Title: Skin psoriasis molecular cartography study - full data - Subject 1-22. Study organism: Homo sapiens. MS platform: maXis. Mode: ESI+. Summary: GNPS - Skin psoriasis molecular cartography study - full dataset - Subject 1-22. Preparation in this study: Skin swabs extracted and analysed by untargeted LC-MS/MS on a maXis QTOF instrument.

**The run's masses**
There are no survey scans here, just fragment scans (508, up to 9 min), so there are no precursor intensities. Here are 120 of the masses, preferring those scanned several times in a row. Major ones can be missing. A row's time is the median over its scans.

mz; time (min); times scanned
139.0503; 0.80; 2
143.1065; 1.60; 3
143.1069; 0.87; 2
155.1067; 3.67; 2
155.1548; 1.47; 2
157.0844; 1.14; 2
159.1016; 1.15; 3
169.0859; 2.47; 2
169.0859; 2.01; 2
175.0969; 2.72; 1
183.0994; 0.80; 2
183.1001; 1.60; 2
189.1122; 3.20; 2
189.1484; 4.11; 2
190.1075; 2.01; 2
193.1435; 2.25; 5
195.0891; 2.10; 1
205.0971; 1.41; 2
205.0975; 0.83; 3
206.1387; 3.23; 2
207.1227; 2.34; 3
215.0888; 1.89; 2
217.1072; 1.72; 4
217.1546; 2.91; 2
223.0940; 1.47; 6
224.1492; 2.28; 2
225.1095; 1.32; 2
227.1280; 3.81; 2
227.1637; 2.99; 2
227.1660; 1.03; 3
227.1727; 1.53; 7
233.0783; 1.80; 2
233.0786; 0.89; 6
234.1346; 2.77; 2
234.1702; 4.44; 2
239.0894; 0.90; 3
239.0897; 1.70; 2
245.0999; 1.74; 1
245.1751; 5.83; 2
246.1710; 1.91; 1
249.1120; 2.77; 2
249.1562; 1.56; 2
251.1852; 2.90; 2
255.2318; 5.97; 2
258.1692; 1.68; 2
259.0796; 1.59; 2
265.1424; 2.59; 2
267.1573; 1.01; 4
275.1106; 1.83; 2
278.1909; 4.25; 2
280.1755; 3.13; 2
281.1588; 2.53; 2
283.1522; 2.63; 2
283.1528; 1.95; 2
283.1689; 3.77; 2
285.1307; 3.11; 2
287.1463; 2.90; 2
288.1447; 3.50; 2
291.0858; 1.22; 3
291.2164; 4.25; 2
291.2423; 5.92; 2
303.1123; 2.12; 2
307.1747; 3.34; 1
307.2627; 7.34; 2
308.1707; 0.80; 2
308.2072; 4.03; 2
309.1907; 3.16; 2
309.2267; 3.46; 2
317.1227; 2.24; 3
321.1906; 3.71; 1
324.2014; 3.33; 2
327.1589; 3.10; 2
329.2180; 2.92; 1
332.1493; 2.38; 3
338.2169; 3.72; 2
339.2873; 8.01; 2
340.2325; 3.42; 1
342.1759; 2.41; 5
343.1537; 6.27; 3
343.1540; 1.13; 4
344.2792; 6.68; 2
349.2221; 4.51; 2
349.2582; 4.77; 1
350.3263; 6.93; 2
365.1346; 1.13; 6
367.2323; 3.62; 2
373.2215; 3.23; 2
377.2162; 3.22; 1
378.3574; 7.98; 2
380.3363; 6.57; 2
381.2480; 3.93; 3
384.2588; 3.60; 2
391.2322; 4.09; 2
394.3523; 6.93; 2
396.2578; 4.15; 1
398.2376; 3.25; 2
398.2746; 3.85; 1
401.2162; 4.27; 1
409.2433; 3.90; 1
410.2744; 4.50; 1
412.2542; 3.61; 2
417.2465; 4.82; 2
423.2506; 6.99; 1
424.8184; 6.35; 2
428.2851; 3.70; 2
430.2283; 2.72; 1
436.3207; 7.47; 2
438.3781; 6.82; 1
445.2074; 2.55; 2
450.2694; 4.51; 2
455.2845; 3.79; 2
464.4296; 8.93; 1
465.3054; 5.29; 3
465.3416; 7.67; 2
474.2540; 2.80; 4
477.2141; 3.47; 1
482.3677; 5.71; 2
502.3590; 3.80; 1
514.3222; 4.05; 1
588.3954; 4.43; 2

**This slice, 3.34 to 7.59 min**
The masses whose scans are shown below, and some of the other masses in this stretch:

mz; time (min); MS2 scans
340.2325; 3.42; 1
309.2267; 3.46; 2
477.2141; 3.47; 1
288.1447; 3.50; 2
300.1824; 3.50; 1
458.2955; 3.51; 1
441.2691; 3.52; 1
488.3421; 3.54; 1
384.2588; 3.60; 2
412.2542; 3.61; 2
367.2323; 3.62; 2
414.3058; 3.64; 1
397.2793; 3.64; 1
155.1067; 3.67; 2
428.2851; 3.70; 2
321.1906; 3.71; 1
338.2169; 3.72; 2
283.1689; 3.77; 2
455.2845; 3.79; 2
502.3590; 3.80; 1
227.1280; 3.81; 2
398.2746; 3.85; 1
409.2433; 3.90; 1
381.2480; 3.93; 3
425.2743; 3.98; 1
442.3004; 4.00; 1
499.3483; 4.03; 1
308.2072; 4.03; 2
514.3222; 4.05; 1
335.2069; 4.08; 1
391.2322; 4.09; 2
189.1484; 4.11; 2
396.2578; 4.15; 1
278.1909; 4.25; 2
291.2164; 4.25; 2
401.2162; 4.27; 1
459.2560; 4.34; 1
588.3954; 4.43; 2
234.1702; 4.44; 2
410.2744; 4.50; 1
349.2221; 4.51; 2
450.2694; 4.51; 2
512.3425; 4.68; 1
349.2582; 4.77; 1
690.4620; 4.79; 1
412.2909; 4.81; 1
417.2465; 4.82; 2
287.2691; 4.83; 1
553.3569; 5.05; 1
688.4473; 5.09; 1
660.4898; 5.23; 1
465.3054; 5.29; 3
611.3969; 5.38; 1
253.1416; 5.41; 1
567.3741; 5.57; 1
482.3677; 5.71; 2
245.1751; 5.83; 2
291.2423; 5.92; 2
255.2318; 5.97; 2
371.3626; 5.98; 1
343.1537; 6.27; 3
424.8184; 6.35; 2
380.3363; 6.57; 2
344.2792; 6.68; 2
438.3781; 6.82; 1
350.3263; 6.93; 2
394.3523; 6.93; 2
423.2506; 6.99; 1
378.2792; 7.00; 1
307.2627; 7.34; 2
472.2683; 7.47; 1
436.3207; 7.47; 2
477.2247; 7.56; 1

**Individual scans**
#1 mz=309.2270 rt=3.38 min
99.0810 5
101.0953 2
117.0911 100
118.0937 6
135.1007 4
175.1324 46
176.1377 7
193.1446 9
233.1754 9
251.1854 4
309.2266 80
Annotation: Likely formula C15H32O6 ([M+H]+, ion C15H33O6+). Estimated probability 0.98. Class: Organooxygen compounds.
Peak assignments:
  99.0810 C6H11O+
  117.0911 C6H13O2+
  135.1007 C6H15O3+
  175.1324 C9H19O3+
  193.1446 C9H21O4+
  233.1754 C12H25O4+
  251.1854 C12H27O5+
  309.2266 precursor
Structure candidates for C15H32O6 [M+H]+, most likely first:
  PPG (5), CC(O)COC(C)COC(C)COC(C)COC(C)CO, p=0.20
  OCCCOCCCOCCCOCCCOCCCO, p=0.10
  CC(O)COCC(C)OC(C)COCC(C)OC(C)CO, p=0.08
  CC(O)COC(C)COCC(C)OCC(C)OCC(C)O, p=0.05
  CC(O)COCC(C)OCC(C)OCC(C)OCC(C)O (in silico), p=0.03
  none of these, p=0.54

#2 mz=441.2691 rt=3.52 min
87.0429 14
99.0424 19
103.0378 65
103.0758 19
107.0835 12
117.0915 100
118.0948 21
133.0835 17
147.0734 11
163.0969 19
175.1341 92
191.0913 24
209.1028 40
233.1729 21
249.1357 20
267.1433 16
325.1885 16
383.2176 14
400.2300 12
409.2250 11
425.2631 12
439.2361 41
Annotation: Best ion formula, uncertain: C20H41O10+. Estimated probability 0.59.
Peak assignments:
  87.0429 C4H7O2+
  103.0378 C4H7O3+
  103.0758 C5H11O2+
  117.0915 C6H13O2+
  163.0969 C7H15O4+
  191.0913 C8H15O5+
  209.1028 C8H17O6+
  233.1729 C12H25O4+
  267.1433 C11H23O7+

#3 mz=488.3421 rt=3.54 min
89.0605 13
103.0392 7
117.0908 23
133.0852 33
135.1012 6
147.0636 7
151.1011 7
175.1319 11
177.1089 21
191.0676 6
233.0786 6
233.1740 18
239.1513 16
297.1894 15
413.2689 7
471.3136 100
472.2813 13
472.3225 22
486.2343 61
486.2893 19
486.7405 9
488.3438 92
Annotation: Mass differences fit NH3 to 471.3136. Fragments with one fitting formula: 135.1012 C6H15O3+, 103.0392 C4H7O3+, 89.0605 C4H9O2+.

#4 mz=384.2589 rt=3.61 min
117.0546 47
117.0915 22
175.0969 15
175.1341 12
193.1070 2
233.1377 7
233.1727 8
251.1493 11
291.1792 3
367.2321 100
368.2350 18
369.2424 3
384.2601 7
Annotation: Likely formula C17H34O8 ([M+NH4]+, ion C17H38NO8+). Estimated probability 0.99.
Peak assignments:
  117.0546 C5H9O3+
  117.0915 C6H13O2+
  175.0969 C8H15O4+
  175.1341 C9H19O3+
  233.1727 C12H25O4+
  251.1493 C11H23O6+
  367.2321 C17H35O8+
  384.2601 precursor
Structure candidates for C17H34O8 [M+NH4]+, most likely first:
  CC(CO)OCC(C)OCC(C)OCC(C)OCC(C)OCC(=O)O (in silico), p=0.09
  CC(O)COC(C)COC(C)COC(C)COC(C)COCC(=O)O (in silico), p=0.03
  none of these, p=0.88

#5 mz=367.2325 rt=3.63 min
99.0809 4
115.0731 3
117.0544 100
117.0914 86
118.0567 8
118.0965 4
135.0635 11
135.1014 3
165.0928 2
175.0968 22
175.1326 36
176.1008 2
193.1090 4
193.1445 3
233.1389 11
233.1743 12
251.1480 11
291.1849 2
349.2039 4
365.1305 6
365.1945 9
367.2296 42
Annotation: Elutes with scan 4, and the two masses fit one molecule, C17H34O8, as [M+NH4]+ there and [M+H]+ here. So this ion is probably C17H35O8+.
Peak assignments:
  117.0544 C5H9O3+
  117.0914 C6H13O2+
  175.0968 C8H15O4+
  175.1326 C9H19O3+
  233.1389 C11H21O5+
  233.1743 C12H25O4+
  251.1480 C11H23O6+
  367.2296 precursor

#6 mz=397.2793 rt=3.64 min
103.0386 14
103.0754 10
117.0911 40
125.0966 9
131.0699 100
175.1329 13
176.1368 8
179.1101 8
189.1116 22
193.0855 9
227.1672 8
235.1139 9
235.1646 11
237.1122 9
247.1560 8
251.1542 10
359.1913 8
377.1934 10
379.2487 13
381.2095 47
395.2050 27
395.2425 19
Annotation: Fragments with one fitting formula: 125.0966 C8H13O+, 103.0386 C4H7O3+.

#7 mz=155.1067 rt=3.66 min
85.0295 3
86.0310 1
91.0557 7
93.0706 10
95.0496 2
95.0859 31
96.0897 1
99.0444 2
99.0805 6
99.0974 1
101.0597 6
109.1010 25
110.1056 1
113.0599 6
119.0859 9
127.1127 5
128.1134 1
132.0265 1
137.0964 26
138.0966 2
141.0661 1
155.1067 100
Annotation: Likely formula C9H14O2 ([M+H]+, ion C9H15O2+). Estimated probability 0.90.
Peak assignments:
  85.0295 C4H5O2+
  93.0706 C7H9+
  95.0496 C6H7O+
  95.0859 C7H11+
  99.0444 C5H7O2+
  99.0805 C6H11O+
  101.0597 C5H9O2+
  109.1010 C8H13+
  113.0599 C6H9O2+
  119.0859 C9H11+
  127.1127 C8H15O+
  137.0964 C9H13O+
  155.1067 precursor
Structure candidates for C9H14O2 [M+H]+, most likely first:
  5-pent-1-enyloxolan-2-one, CCCC=CC1CCC(=O)O1, p=0.14
  5-(3-methylbut-1-enyl)oxolan-2-one, CC(C)C=CC1CCC(=O)O1, p=0.04
  none of these, p=0.82

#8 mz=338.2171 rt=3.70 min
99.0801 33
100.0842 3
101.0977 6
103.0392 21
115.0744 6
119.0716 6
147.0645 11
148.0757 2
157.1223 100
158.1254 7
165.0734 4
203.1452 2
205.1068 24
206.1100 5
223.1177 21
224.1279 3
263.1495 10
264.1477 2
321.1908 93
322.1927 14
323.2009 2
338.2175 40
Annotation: Likely formula C15H28O7 ([M+NH4]+, ion C15H32NO7+). Estimated probability 0.99.
Peak assignments:
  99.0801 C6H11O+
  103.0392 C4H7O3+
  115.0744 C6H11O2+
  147.0645 C6H11O4+
  157.1223 C9H17O2+
  205.1068 C9H17O5+
  223.1177 C9H19O6+
  263.1495 C12H23O6+
  321.1908 C15H29O7+
  338.2175 precursor

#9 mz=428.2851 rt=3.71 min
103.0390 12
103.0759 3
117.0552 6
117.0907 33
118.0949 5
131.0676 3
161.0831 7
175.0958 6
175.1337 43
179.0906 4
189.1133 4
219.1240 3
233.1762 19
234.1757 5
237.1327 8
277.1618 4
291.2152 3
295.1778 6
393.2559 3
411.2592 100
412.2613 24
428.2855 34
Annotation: Likely formula C19H38O9 ([M+NH4]+, ion C19H42NO9+). Estimated probability 0.93.
Peak assignments:
  103.0390 C4H7O3+
  117.0552 C5H9O3+
  117.0907 C6H13O2+
  175.0958 C8H15O4+
  175.1337 C9H19O3+
  179.0906 C7H15O5+
  189.1133 C9H17O4+
  233.1762 C12H25O4+
  237.1327 C10H21O6+
  411.2592 C19H39O9+
  428.2855 precursor

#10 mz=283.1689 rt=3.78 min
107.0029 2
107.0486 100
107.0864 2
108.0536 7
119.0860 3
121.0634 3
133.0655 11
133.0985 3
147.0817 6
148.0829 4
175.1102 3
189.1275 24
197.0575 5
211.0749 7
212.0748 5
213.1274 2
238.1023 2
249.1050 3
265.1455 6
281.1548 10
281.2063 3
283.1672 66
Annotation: Ion formula C19H23O2+; adduct and structure open. Estimated probability 1.00.
Peak assignments:
  107.0486 C7H7O+
  133.0655 C9H9O+
  189.1275 C13H17O+
  211.0749 C14H11O2+
  283.1672 precursor
Structure candidates for C19H24O3 [M+H-H2O]+, most likely first:
  Centrolobol, Oc1ccc(CCCCC(O)CCc2ccc(O)cc2)cc1, p=0.10
  none of these, p=0.90

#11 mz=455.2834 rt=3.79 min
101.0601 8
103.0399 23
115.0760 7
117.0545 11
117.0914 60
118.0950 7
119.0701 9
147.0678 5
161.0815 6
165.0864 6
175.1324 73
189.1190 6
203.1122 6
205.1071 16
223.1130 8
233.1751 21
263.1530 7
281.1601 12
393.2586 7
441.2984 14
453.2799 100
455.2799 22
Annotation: Likely formula C21H42O10 ([M+H]+, ion C21H43O10+). Estimated probability 0.95.
Peak assignments:
  101.0601 C5H9O2+
  103.0399 C4H7O3+
  115.0760 C6H11O2+
  117.0545 C5H9O3+
  117.0914 C6H13O2+
  119.0701 C5H11O3+
  161.0815 C7H13O4+
  175.1324 C9H19O3+
  205.1071 C9H17O5+
  223.1130 C16H15O+
  233.1751 C12H25O4+
  281.1601 C12H25O7+
  455.2799 precursor

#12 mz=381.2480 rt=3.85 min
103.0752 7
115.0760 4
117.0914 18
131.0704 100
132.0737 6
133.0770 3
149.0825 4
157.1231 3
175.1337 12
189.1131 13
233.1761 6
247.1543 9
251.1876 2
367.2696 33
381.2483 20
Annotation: Likely formula C18H36O8 ([M+H]+, ion C18H37O8+). Estimated probability 0.98. Class: Organooxygen compounds.
Peak assignments:
  103.0752 C5H11O2+
  117.0914 C6H13O2+
  131.0704 C6H11O3+
  175.1337 C9H19O3+
  189.1131 C9H17O4+
  233.1761 C12H25O4+
  247.1543 C12H23O5+
  381.2483 precursor
Structure candidates for C18H36O8 [M+H]+, most likely first:
  CC(O)COC(C)COC(C)COC(C)COC(C)COC(C)C(=O)O (in silico), p=0.15
  CC(O)COC(C)COC(C)COC(C)C(=O)OC(C)COC(C)CO, p=0.09
  CC(O)COC(C)COC(C)COC(C)COC(C)COCCC(=O)O, p=0.04
  none of these, p=0.72

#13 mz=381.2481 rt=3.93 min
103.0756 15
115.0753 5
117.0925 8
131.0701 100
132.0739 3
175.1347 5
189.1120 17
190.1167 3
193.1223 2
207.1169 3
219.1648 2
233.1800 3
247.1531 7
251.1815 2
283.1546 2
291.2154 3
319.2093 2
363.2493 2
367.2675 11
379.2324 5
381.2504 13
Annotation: Likely formula C18H36O8 ([M+H]+, ion C18H37O8+). Estimated probability 0.95. Class: Organooxygen compounds.
Peak assignments:
  103.0756 C5H11O2+
  115.0753 C6H11O2+
  131.0701 C6H11O3+
  189.1120 C9H17O4+
  247.1531 C12H23O5+
  381.2504 precursor
Structure candidates for C18H36O8 [M+H]+, most likely first:
  CC(O)COC(C)COC(C)COC(C)COC(C)COC(C)C(=O)O (in silico), p=0.15
  CC(O)COC(C)COC(C)COC(C)C(=O)OC(C)COC(C)CO, p=0.09
  CC(O)COC(C)COC(C)COC(C)COC(C)COCCC(=O)O, p=0.04
  none of these, p=0.72

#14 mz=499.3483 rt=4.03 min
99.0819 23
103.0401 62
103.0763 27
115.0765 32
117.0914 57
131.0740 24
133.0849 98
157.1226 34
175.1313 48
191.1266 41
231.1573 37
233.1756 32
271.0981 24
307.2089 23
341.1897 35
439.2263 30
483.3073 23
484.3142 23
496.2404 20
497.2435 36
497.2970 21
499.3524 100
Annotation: Fragments with one fitting formula: 115.0765 C6H11O2+, 103.0763 C5H11O2+.

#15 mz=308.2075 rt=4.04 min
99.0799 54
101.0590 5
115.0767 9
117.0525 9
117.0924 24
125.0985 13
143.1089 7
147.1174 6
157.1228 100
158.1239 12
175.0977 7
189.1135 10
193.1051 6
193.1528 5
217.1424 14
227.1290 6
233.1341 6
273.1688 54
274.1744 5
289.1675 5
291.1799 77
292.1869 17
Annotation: Likely formula C14H26O6 ([M+NH4]+, ion C14H30NO6+). Estimated probability 0.93.
Peak assignments:
  99.0799 C6H11O+
  101.0590 C5H9O2+
  147.1174 C11H15+
  157.1228 C9H17O2+
  217.1424 C11H21O4+
  227.1290 C12H19O4+
  273.1688 C14H25O5+
  291.1799 C14H27O6+

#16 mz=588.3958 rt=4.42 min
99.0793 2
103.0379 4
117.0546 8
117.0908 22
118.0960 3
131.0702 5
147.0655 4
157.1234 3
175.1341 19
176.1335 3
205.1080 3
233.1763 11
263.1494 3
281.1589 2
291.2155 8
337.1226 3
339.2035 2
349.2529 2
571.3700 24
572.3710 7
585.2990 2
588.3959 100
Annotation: Ion formula C27H58NO12+; adduct and structure open. Estimated probability 0.98.
Peak assignments:
  99.0793 C6H11O+
  103.0379 C4H7O3+
  117.0546 C5H9O3+
  117.0908 C6H13O2+
  131.0702 C6H11O3+
  147.0655 C6H11O4+
  157.1234 C9H17O2+
  175.1341 C12H17N+•
  205.1080 C9H17O5+
  263.1494 C12H23O6+
  281.1589 C12H25O7+
  291.2155 C15H31O5+
  339.2035 C15H31O8+
  571.3700 C27H55O12+
  588.3959 precursor

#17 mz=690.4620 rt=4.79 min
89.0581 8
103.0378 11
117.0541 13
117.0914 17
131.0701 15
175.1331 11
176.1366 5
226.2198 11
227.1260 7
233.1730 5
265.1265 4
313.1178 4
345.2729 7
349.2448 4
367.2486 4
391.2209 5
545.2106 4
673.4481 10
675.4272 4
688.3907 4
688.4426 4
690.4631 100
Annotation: Fragments with one fitting formula: 117.0541 C5H9O3+, 103.0378 C4H7O3+.

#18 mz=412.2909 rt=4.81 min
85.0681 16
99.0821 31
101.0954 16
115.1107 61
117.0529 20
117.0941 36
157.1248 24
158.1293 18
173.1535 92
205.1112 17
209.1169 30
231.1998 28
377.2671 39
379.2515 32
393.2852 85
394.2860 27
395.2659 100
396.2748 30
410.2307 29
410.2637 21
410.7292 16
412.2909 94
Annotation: Mass differences fit NH3 to 395.2659.

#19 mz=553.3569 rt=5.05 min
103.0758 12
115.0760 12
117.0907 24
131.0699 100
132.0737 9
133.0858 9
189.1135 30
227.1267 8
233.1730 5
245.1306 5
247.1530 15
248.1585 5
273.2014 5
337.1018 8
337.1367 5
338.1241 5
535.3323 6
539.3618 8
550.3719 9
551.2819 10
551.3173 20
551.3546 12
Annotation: Fragments with one fitting formula: 115.0760 C6H11O2+, 103.0758 C5H11O2+.

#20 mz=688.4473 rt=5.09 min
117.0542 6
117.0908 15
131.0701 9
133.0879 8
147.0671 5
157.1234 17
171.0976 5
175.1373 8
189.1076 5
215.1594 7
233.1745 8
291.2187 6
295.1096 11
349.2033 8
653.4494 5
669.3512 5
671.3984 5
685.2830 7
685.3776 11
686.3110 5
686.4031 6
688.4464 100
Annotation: Fragments with one fitting formula: 117.0542 C5H9O3+.

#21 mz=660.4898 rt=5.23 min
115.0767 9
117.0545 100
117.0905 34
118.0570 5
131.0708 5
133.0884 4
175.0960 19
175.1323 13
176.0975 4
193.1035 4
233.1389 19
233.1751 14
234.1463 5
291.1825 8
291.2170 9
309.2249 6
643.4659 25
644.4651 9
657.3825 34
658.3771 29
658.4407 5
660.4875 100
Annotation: Best ion formula, uncertain: C32H70NO12+. This spectrum alone may not be enough to confirm it. Estimated probability 0.54.
Peak assignments:
  117.0545 C5H9O3+
  117.0905 C6H13O2+
  131.0708 C6H11O3+
  175.0960 C8H15O4+
  175.1323 C9H19O3+
  233.1389 C11H21O5+
  233.1751 C12H25O4+
  291.2170 C15H31O5+
  309.2249 C15H33O6+
  643.4659 C32H67O12+

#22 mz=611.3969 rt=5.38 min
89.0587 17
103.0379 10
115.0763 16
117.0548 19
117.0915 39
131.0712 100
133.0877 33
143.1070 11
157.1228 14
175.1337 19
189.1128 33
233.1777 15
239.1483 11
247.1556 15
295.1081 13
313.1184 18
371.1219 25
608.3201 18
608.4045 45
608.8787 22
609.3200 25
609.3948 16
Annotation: Fragments with one fitting formula: 157.1228 C9H17O2+, 117.0915 C6H13O2+, 117.0548 C5H9O3+, 115.0763 C6H11O2+, 103.0379 C4H7O3+, 89.0587 C4H9O2+.

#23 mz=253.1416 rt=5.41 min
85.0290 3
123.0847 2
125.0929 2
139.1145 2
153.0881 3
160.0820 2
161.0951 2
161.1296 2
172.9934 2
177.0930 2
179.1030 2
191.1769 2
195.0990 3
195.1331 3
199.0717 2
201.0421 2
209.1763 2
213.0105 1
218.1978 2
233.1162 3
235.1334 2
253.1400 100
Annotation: Ion formula C12H22NaO4+; adduct and structure open. Another ion of the same compound would help confirm this.

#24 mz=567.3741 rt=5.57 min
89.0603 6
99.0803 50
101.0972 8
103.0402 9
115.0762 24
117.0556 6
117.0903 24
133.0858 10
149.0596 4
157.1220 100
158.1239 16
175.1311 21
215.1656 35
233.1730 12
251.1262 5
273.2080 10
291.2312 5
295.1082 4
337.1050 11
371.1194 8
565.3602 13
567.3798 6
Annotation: Fragments with one fitting formula: 115.0762 C6H11O2+, 101.0972 C6H13O+, 89.0603 C4H9O2+.

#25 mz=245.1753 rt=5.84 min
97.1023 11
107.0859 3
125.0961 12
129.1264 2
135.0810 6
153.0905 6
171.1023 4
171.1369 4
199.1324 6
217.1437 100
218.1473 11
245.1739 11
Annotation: C13H24O4, [M+H]+: Diethyl azelate or an isomer (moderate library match). CCOC(=O)CCCCCCCC(=O)OCC. (Fatty Acyls).
Peak assignments:
  97.1023 C7H13+
  107.0859 C8H11+
  125.0961 C8H13O+
  171.1023 C9H15O3+
  171.1369 C10H19O2+
  199.1324 C11H19O3+
  217.1437 C11H21O4+
  245.1739 precursor

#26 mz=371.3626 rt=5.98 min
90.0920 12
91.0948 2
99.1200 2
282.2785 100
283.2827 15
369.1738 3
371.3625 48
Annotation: Fragments with one fitting formula: 90.0920 C4H12NO+. Ranked ion formulas (unconfirmed): C22H47N2O2+, score 0.37.

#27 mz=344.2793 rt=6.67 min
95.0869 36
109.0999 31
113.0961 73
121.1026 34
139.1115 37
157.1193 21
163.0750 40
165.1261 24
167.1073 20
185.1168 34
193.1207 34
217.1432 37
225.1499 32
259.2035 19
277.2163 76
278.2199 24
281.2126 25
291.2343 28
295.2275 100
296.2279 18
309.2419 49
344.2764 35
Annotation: Likely formula C19H34O4 ([M+NH4]+, ion C19H38NO4+). Estimated probability 0.92.
Peak assignments:
  109.0999 C8H13+
  113.0961 C7H13O+
  139.1115 C9H15O+
  163.0750 C10H11O2+
  165.1261 C11H17O+
  167.1073 C10H15O2+
  185.1168 C10H17O3+
  217.1432 C11H21O4+
  259.2035 C18H27O+
  277.2163 C18H29O2+
  281.2126 C17H29O3+
  295.2275 C18H31O3+
  309.2419 C19H33O3+
  344.2764 precursor
Structure candidates for C19H34O4 [M+NH4]+, most likely first:
  CCCCCC1OC1CC1OC1CCCCCCCC(=O)OC, p=0.08
  methyl 8-[3-(2-oxooctyl)oxiran-2-yl]octanoate, CCCCCCC(=O)CC1OC1CCCCCCCC(=O)OC, p=0.04
  none of these, p=0.88

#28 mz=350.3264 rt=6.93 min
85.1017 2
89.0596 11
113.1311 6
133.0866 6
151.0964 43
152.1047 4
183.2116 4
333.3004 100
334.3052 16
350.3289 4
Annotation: Likely formula C19H40O4 ([M+NH4]+, ion C19H44NO4+). Estimated probability 0.95. Class: Organooxygen compounds.
Peak assignments:
  113.1311 C8H17+
  151.0964 C6H15O4+
  183.2116 C13H27+
  333.3004 C19H41O4+
  350.3289 precursor
Structure candidates for C19H40O4 [M+NH4]+, most likely first:
  2-[2-(2-tridecoxyethoxy)ethoxy]ethanol, CCCCCCCCCCCCCOCCOCCOCCO, p=0.50
  none of these, p=0.50

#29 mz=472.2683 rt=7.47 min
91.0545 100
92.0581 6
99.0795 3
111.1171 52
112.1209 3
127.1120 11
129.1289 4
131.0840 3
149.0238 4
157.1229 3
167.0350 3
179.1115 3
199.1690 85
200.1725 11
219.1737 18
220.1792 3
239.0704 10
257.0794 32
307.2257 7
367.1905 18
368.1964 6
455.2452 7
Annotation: Tentatively CC(C)C(=O)OCC(C)(C)C(OC(=O)c1ccccc1C(=O)OCc1ccccc1)C(C)C or a related isomer (C27H34O6, [M+NH4]+). Estimated probability 0.51. Class: Benzene and substituted derivatives.
Peak assignments:
  91.0545 C7H7+
  111.1171 C8H15+
  127.1120 C8H15O+
  199.1690 C12H23O2+
  219.1737 C15H23O+
  239.0704 C15H11O3+
  257.0794 C15H13O4+
  307.2257 C19H31O3+
  367.1905 C23H27O4+
  455.2452 C27H35O6+
Structure candidates for C27H34O6 [M+NH4]+, most likely first:
  CC(C)C(=O)OCC(C)(C)C(OC(=O)c1ccccc1C(=O)OCc1ccccc1)C(C)C, p=0.31
  CC(C)C(=O)OCC(C)(C)C(OC(=O)c1ccc(C(=O)OCc2ccccc2)cc1)C(C)C, p=0.06
  none of these, p=0.63

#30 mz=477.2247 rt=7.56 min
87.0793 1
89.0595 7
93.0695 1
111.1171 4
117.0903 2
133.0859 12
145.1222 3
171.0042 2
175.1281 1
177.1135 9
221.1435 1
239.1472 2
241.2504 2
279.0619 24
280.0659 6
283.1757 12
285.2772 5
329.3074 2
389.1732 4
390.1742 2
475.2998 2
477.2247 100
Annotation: Best ion formula, uncertain: C27H34NaO6+. Estimated probability 0.58.
Peak assignments:
  87.0793 C5H11O+
  93.0695 C7H9+
  111.1171 C8H15+
  117.0903 C6H13O2+
  145.1222 C8H17O2+
  239.1472 C10H23O6+
  279.0619 C15H12NaO4+
  477.2247 precursor
Structure candidates for C27H34O6 [M+Na]+, most likely first:
  CC(C)C(=O)OCC(C)(C)C(OC(=O)c1ccccc1C(=O)OCc1ccccc1)C(C)C, p=0.38
  CC(COC(=O)C(C)C)CC(C)(C)COC(=O)c1ccccc1C(=O)OCc1ccccc1, p=0.11
  none of these, p=0.51

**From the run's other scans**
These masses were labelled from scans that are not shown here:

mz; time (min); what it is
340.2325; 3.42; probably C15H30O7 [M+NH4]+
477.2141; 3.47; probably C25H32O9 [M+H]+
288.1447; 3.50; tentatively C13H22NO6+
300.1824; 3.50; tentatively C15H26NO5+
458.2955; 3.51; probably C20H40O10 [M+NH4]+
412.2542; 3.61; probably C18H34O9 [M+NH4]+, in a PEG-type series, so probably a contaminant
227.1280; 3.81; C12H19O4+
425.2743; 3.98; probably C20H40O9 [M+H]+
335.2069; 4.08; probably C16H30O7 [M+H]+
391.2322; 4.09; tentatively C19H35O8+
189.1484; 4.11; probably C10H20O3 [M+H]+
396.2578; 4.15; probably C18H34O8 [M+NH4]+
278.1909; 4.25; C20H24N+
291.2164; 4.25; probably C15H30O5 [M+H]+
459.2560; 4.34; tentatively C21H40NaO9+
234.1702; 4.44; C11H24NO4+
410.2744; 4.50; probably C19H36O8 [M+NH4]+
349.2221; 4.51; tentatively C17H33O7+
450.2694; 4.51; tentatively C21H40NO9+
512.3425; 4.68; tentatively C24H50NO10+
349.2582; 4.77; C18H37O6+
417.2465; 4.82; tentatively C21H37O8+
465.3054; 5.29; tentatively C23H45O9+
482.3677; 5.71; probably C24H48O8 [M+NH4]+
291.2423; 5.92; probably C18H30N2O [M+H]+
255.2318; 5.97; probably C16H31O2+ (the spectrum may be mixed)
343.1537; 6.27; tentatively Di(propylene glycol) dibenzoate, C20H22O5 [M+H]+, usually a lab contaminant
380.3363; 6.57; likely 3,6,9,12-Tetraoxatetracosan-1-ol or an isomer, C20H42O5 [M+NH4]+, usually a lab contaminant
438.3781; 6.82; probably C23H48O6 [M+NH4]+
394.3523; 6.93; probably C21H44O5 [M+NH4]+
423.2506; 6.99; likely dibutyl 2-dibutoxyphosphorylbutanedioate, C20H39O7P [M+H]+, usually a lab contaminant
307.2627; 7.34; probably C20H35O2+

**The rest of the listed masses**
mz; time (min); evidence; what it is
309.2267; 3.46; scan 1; probably C15H32O6 [M+H]+
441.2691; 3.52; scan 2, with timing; probably [M+H]+ of the molecule that gives 458.2955 (C20H40O10)
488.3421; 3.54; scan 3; unknown
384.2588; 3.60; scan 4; probably C17H34O8 [M+NH4]+
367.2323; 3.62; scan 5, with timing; probably [M+H]+ of the molecule that gives 384.2588 (C17H34O8)
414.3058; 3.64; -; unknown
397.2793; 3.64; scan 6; unknown
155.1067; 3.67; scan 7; probably C9H14O2 [M+H]+
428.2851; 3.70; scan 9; probably C19H38O9 [M+NH4]+
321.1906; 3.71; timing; probably [M+H]+ of the molecule that gives 338.2169 (C15H28O7)
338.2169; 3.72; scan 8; probably C15H28O7 [M+NH4]+
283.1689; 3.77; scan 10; C19H23O2+
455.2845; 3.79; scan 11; probably C21H42O10 [M+H]+
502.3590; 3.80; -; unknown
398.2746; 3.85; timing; probably [M+NH4]+ of the molecule that gives 381.2480 (C18H36O8)
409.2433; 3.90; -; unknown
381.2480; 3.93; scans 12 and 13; probably C18H36O8 [M+H]+
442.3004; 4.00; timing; probably [M+NH4]+ of the molecule that gives 425.2743 (C20H40O9)
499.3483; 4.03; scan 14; unknown
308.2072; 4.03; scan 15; probably C14H26O6 [M+NH4]+
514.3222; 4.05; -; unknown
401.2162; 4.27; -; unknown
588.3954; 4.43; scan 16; C27H58NO12+
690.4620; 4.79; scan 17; unknown
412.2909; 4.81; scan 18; unknown
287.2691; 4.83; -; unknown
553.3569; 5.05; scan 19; unknown
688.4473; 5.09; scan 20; unknown
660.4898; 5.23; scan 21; tentatively C32H70NO12+
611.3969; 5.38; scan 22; unknown
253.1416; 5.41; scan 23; probably C12H22NaO4+
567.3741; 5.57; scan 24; unknown
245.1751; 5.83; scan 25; tentatively Diethyl azelate or an isomer, C13H24O4 [M+H]+, usually a lab contaminant
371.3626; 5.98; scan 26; unknown
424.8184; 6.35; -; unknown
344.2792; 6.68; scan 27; probably C19H34O4 [M+NH4]+
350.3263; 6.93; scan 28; probably C19H40O4 [M+NH4]+
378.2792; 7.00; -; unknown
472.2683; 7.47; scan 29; tentatively CC(C)C(=O)OCC(C)(C)C(OC(=O)c1ccccc1C(=O)OCc1ccccc1)C(C)C or an isomer, C27H34O6 [M+NH4]+, usually a lab contaminant
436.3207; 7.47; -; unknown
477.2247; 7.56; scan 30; tentatively C27H34NaO6+

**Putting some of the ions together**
- At 3.51 min, 2 masses probably come from one molecule, C20H40O10: 458.2955 [M+NH4]+ and 441.2691 [M+H]+.
- At 3.60 min, 2 masses probably come from one molecule, C17H34O8: 384.2588 [M+NH4]+ and 367.2323 [M+H]+.
- At 3.72 min, 2 masses probably come from one molecule, C15H28O7: 338.2169 [M+NH4]+ and 321.1906 [M+H]+.
- At 3.93 min, 2 masses probably come from one molecule, C18H36O8: 381.2480 [M+H]+ and 398.2746 [M+NH4]+.
- At 3.98 min, 2 masses probably come from one molecule, C20H40O9: 425.2743 [M+H]+ and 442.3004 [M+NH4]+.